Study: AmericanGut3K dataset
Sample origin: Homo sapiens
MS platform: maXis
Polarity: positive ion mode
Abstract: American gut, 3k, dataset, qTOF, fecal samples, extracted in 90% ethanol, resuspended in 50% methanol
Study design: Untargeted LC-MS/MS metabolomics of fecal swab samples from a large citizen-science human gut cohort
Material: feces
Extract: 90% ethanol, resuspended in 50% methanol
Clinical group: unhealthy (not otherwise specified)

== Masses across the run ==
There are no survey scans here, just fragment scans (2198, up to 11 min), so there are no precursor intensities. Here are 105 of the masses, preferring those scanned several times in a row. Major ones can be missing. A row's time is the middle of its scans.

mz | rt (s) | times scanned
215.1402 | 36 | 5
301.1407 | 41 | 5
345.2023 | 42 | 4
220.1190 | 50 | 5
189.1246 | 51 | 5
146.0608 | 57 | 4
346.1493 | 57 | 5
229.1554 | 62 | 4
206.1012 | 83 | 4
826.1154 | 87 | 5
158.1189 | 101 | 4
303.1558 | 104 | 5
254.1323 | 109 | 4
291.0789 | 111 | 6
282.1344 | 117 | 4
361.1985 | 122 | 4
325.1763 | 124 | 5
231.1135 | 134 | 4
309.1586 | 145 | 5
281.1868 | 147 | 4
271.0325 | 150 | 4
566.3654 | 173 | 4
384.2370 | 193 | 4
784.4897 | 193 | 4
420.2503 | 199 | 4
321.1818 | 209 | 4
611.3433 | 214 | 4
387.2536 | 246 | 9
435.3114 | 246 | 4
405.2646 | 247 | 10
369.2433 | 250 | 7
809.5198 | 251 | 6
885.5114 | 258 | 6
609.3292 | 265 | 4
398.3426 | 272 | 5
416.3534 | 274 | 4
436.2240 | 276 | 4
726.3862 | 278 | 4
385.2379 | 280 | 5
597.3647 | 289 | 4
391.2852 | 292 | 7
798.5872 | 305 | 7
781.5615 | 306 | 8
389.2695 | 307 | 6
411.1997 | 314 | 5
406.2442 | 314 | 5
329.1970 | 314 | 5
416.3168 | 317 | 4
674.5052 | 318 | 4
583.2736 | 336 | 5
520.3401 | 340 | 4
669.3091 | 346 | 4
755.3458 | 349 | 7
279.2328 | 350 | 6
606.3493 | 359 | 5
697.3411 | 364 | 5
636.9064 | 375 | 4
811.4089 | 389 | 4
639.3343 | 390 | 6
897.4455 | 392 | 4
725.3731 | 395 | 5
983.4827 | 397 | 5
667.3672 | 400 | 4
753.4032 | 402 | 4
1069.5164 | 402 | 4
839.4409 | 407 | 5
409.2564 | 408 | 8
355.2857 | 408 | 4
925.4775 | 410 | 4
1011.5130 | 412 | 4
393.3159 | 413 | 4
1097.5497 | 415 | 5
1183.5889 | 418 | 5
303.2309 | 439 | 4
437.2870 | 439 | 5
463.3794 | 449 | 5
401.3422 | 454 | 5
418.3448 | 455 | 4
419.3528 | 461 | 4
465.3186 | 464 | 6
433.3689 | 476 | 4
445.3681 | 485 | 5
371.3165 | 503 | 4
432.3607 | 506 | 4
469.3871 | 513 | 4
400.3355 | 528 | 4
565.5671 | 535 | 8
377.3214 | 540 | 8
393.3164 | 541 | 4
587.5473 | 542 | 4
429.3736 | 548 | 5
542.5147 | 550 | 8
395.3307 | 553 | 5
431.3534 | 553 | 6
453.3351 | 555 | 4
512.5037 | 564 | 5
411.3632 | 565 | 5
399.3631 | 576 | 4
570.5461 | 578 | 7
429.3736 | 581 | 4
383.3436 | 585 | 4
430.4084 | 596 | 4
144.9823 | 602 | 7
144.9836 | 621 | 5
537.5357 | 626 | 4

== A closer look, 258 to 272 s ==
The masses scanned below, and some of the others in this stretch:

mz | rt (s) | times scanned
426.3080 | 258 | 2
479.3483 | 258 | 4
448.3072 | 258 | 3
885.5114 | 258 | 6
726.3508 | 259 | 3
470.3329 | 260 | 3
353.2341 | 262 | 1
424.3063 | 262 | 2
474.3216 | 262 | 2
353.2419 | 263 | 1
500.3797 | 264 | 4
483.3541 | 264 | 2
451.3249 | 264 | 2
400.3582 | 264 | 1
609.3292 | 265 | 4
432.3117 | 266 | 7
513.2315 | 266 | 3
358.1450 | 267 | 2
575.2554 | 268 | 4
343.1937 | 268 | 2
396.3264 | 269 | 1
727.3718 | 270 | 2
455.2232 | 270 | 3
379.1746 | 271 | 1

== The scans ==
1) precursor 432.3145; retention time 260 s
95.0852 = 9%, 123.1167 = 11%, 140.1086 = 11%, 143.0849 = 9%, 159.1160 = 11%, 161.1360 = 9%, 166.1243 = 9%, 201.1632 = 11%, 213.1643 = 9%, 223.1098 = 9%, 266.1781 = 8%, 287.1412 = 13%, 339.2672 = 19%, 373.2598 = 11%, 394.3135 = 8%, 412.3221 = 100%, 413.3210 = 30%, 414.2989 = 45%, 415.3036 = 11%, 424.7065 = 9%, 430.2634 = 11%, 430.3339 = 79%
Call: Composition C26H42NO4+; not identified further. A better scan would help confirm this.

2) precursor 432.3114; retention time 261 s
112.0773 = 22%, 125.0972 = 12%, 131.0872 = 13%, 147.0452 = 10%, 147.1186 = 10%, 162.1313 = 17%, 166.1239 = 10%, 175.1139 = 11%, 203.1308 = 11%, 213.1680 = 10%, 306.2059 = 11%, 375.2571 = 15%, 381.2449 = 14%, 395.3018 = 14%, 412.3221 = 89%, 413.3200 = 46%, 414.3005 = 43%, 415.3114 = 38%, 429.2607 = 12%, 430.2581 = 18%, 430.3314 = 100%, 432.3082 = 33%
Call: Tentative composition C26H42NO4+.

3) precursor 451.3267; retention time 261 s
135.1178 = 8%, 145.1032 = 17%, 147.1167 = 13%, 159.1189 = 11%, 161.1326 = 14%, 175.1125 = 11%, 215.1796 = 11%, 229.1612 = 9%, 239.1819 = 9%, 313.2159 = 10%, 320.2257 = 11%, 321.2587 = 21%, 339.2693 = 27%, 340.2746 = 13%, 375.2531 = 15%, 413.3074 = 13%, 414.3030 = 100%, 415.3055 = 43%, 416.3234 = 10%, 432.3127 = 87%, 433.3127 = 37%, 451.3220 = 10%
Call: Fragments with one fitting formula: 161.1326 C12H17+, 135.1178 C10H15+. No formula scored well. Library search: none.

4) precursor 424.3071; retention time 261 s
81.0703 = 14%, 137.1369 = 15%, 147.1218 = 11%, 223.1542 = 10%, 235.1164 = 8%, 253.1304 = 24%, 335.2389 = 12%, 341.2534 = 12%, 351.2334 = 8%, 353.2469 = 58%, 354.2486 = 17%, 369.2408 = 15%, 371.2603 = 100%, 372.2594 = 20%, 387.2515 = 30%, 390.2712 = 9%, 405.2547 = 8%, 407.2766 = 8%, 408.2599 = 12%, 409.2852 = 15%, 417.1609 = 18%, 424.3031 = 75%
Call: Fragments with one fitting formula: 81.0703 C6H9+. No formula scored well. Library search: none.

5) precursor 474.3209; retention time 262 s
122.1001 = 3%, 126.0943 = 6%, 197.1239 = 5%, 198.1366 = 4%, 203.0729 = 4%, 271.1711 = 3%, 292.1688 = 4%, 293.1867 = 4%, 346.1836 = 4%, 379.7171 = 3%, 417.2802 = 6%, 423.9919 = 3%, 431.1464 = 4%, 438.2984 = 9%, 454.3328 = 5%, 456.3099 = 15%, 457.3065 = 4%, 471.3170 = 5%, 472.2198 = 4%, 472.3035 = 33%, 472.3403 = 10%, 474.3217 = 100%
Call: Tentative composition C28H44NO5+. A better scan would help confirm this.

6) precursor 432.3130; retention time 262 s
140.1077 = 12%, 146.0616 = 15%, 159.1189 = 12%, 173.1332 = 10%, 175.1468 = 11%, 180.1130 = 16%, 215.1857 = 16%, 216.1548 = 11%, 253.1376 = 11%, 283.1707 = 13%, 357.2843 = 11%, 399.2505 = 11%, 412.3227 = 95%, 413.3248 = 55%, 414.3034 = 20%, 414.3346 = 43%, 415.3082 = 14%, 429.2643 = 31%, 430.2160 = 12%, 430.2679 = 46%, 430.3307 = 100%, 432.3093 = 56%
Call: Neutral losses: H2O to 414.3034. Fragments with one fitting formula: 173.1332 C13H17+. No formula scored well. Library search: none.

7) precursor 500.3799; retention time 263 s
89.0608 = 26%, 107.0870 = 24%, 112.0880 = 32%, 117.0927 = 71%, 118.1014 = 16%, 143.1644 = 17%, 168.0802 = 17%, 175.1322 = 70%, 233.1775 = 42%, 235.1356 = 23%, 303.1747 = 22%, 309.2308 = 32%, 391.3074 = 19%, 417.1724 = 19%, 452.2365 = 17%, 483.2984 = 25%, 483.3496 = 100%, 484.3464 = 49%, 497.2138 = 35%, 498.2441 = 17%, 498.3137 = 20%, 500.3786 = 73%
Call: Tentative composition C24H54NO9+.

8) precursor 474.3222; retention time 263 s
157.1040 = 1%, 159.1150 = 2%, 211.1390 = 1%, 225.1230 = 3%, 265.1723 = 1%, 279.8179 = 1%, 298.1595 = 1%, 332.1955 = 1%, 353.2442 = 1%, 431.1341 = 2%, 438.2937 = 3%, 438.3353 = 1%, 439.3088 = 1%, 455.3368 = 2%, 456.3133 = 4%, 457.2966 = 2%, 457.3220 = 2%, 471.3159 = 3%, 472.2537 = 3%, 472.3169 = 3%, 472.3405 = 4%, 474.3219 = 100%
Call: Tentative composition C28H44NO5+.

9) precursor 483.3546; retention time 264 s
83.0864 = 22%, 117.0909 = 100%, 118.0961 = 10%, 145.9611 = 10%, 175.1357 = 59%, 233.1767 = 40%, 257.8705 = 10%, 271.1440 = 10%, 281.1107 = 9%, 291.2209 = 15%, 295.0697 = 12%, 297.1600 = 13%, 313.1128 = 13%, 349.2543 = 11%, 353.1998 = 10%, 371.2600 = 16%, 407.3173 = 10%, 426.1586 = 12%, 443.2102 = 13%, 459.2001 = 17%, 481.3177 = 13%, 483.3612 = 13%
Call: Likely PPG (8), CC(O)COC(C)COC(C)COC(C)COC(C)COC(C)COC(C)COC(C)CO (C24H50O9, [M+H]+).

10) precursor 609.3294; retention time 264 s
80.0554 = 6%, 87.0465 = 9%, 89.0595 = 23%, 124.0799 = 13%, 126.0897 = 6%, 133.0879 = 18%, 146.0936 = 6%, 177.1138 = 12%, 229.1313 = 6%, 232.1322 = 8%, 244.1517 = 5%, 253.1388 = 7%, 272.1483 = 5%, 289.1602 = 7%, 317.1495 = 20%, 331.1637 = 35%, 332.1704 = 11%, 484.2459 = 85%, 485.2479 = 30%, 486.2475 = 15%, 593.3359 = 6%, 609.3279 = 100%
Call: Ion C33H45N4O7+, likely [M+H]+ of C33H44N4O7; structure open. A better scan would help confirm this.
Fragment ions: 146.0936 C5H12N3O2+; 229.1313 C9H17N4O3+; 272.1483 C8H22N3O7+; 289.1602 C21H21O+; 317.1495 C17H21N2O4+; 331.1637 C13H23N4O6+; 484.2459 C26H34N3O6+ (C7H11NO lost); 609.3279 C33H45N4O7+ (precursor)

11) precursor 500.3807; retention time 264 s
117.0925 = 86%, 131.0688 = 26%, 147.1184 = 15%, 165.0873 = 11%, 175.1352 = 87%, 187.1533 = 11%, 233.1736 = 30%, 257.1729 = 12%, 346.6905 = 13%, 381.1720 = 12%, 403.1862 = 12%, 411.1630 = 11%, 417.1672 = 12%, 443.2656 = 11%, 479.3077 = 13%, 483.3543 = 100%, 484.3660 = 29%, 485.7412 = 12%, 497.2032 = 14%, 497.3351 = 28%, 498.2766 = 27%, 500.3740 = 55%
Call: Appears at about the same time as scan 9, and the two masses fit one molecule, C24H50O9, as [M+H]+ there and [M+NH4]+ here. Going by this scan only: Neutral losses: NH3 to 483.3543. Fragments with one fitting formula: 147.1184 C11H15+, 117.0925 C6H13O2+. No formula scored well. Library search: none.

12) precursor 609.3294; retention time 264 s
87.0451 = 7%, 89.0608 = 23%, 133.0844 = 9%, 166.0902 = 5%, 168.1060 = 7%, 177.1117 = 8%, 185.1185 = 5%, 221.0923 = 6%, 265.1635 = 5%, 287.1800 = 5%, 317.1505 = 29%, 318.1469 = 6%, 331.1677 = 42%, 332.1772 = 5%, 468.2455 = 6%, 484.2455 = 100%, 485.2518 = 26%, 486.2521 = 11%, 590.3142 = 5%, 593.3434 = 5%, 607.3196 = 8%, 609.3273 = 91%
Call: Ion C33H45N4O7+, likely [M+H]+ of C33H44N4O7; structure open. Likely class: Tetrapyrroles and derivatives.
Fragment ions: 87.0451 C4H7O2+; 185.1185 C10H17O3+; 221.0923 C11H13N2O3+; 287.1800 C22H23+; 317.1505 C17H21N2O4+; 318.1469 C16H20N3O4+; 331.1677 C18H23N2O4+; 332.1772 C21H22N3O+; 484.2455 C26H34N3O6+ (C7H11NO lost); 609.3273 C33H45N4O7+ (precursor)

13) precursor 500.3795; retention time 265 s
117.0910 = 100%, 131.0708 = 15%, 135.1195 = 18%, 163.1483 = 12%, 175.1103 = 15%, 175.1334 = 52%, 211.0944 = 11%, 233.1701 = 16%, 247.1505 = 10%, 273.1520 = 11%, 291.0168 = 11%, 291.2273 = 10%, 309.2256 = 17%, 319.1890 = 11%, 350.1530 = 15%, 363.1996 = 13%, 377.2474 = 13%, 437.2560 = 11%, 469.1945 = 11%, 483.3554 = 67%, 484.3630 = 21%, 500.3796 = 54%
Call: Appears at about the same time as scan 9, and together they fit one molecule, C24H50O9, as [M+H]+ there and [M+NH4]+ here. Tentatively PPG (8), CC(O)COC(C)COC(C)COC(C)COC(C)COC(C)COC(C)COC(C)CO (C24H50O9, [M+NH4]+). Likely class: Organooxygen compounds.
Fragment ions: 117.0910 C6H13O2+; 131.0708 C6H11O3+; 163.1483 C12H19+; 175.1334 C9H19O3+; 483.3554 C24H51O9+ (NH3 lost); 500.3796 C24H54NO9+ (precursor)
Structure candidates for C24H50O9 [M+NH4]+, most likely first: PPG (8), CC(O)COC(C)COC(C)COC(C)COC(C)COC(C)COC(C)COC(C)CO, p=60%; something else, p=40%

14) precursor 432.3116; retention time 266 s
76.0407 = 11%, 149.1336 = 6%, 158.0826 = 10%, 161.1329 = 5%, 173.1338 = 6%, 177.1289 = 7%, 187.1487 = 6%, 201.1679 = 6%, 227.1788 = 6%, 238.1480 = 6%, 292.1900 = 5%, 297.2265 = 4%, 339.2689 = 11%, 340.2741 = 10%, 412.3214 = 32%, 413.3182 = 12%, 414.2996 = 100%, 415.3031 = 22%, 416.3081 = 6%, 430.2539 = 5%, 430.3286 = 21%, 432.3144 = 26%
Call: Composition C26H42NO4+; not identified further.

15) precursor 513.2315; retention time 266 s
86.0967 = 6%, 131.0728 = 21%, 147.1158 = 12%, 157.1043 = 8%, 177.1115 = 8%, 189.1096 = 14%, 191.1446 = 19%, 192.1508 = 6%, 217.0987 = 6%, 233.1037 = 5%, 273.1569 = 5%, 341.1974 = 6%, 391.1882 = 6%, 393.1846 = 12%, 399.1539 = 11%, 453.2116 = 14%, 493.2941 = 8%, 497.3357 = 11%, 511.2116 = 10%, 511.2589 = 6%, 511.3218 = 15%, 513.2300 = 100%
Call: Neutral losses: C2H4O2 to 453.2116. Fragments with one fitting formula: 86.0967 C5H12N+. Possible markers: 86.0967 (leucine or isoleucine immonium). No formula scored well. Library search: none.

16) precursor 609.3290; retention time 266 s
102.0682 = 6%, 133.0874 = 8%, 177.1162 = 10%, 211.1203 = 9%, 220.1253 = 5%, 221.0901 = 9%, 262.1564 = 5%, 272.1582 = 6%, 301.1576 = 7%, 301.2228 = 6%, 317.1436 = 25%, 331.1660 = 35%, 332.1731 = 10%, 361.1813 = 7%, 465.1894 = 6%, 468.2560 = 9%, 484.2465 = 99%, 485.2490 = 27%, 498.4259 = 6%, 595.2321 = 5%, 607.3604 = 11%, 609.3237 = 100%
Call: Fragments with one fitting formula: 133.0874 C6H13O3+. No formula scored well. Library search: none.

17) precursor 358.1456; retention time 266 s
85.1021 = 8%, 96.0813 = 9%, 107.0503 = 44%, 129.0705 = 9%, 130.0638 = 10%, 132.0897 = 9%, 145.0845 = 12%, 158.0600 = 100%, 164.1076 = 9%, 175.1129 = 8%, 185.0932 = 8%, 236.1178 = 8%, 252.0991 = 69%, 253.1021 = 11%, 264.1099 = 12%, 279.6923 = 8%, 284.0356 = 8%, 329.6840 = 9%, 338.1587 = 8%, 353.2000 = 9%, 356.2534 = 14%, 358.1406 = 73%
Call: Fragments with one fitting formula: 129.0705 C10H9+, 107.0503 C7H7O+, 96.0813 C6H10N+, 85.1021 C6H13+. No formula scored well. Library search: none.

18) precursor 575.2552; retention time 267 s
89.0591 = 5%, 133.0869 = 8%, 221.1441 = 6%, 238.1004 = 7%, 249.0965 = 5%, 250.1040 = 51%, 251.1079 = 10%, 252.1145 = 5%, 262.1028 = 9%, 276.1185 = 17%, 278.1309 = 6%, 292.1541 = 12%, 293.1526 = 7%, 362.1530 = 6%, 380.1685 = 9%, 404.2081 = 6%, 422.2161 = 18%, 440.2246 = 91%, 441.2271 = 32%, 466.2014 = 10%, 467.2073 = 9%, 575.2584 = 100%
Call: [M+H]+ of C33H35FN2O6: para-Hydroxyatorvastatin, CC(C)c1c(C(=O)Nc2ccc(O)cc2)c(-c2ccccc2)c(-c2ccc(F)cc2)n1CCC(O)CC(O)CC(=O)O, or an isomer much like it. Likely class: Pyrroles.
Fragment ions: 250.1040 C17H13FN+; 262.1028 C18H13FN+; 276.1185 C19H15FN+; 292.1541 C16H22NO4+; 404.2081 C22H30NO6+ (C11H6FN lost); 466.2014 C30H28NO4+ (C3H8FNO2 lost); 575.2584 C33H36FN2O6+ (precursor)
Structure candidates for C33H35FN2O6 [M+H]+, most likely first: para-Hydroxyatorvastatin, CC(C)c1c(C(=O)Nc2ccc(O)cc2)c(-c2ccccc2)c(-c2ccc(F)cc2)n1CCC(O)CC(O)CC(=O)O, p=48%; ortho-Hydroxyatorvastatin, CC(C)c1c(C(=O)Nc2ccccc2O)c(-c2ccccc2)c(-c2ccc(F)cc2)n1CCC(O)CC(O)CC(=O)O, p=12%; something else, p=40%

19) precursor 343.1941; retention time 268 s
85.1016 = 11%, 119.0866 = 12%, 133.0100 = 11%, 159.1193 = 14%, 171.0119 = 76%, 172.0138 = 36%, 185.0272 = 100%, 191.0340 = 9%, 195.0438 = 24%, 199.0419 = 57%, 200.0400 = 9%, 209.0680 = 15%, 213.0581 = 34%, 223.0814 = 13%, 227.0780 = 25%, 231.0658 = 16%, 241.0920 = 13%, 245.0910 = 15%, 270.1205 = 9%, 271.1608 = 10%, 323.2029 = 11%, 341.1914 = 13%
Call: Tentative composition C18H31O4S+.

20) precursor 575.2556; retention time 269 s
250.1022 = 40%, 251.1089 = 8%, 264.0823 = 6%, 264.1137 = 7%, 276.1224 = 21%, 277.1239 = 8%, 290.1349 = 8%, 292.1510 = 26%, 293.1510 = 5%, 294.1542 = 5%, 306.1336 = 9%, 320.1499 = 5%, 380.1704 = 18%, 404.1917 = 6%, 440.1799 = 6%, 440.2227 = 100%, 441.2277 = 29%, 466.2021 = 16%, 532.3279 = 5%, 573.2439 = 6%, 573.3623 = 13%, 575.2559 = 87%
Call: [M+H]+ of C33H35FN2O6: para-Hydroxyatorvastatin, CC(C)c1c(C(=O)Nc2ccc(O)cc2)c(-c2ccccc2)c(-c2ccc(F)cc2)n1CCC(O)CC(O)CC(=O)O, or an isomer much like it. Likely class: Pyrroles.
Fragment ions: 250.1022 C14H15FO3+•; 290.1349 C20H17FN+; 292.1510 C20H19FN+; 306.1336 C16H20NO5+; 320.1499 C17H22NO5+; 380.1704 C26H21FN2+•; 575.2559 C33H36FN2O6+ (precursor)
Structure candidates for C33H35FN2O6 [M+H]+, most likely first: para-Hydroxyatorvastatin, CC(C)c1c(C(=O)Nc2ccc(O)cc2)c(-c2ccccc2)c(-c2ccc(F)cc2)n1CCC(O)CC(O)CC(=O)O, p=46%; ortho-Hydroxyatorvastatin, CC(C)c1c(C(=O)Nc2ccccc2O)c(-c2ccccc2)c(-c2ccc(F)cc2)n1CCC(O)CC(O)CC(=O)O, p=12%; something else, p=42%

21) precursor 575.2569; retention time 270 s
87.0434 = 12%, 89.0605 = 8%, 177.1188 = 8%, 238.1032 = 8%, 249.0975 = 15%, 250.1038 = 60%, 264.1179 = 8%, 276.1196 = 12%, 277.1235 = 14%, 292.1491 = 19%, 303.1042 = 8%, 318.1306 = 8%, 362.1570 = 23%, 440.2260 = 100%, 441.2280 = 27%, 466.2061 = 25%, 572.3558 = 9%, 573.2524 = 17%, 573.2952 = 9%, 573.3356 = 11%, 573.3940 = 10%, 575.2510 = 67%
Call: Fragments with one fitting formula: 89.0605 C4H9O2+. No formula scored well. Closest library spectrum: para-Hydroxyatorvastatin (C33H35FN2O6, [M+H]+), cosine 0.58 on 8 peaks; too weak to name it.

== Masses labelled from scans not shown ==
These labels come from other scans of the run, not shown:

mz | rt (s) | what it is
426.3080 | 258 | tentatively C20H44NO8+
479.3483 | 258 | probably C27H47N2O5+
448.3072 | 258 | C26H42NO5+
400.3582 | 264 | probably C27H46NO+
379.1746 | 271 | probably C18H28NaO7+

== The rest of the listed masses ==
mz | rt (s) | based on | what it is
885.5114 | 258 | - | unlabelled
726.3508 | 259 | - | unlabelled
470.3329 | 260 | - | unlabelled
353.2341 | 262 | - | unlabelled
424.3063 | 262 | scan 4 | unlabelled
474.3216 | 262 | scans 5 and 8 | tentatively C28H44NO5+
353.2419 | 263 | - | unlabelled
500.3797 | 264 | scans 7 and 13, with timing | probably [M+NH4]+ of the molecule that gives 483.3541 (likely PPG (8)), usually a lab contaminant
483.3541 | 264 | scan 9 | likely PPG (8), C24H50O9 [M+H]+, usually a lab contaminant
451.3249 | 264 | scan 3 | unlabelled
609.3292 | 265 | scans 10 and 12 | probably C33H44N4O7 [M+H]+
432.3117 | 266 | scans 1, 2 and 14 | probably C26H42NO4+
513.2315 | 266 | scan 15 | unlabelled
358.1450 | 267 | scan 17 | unlabelled
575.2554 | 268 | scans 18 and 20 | para-Hydroxyatorvastatin or an isomer, C33H35FN2O6 [M+H]+
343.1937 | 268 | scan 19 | tentatively C18H31O4S+
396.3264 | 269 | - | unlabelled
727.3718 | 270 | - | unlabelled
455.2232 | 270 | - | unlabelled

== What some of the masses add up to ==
- At 264 s, 2 masses probably come from one molecule, likely PPG (8) (C24H50O9), usually a lab contaminant: 483.3541 [M+H]+ and 500.3797 [M+NH4]+.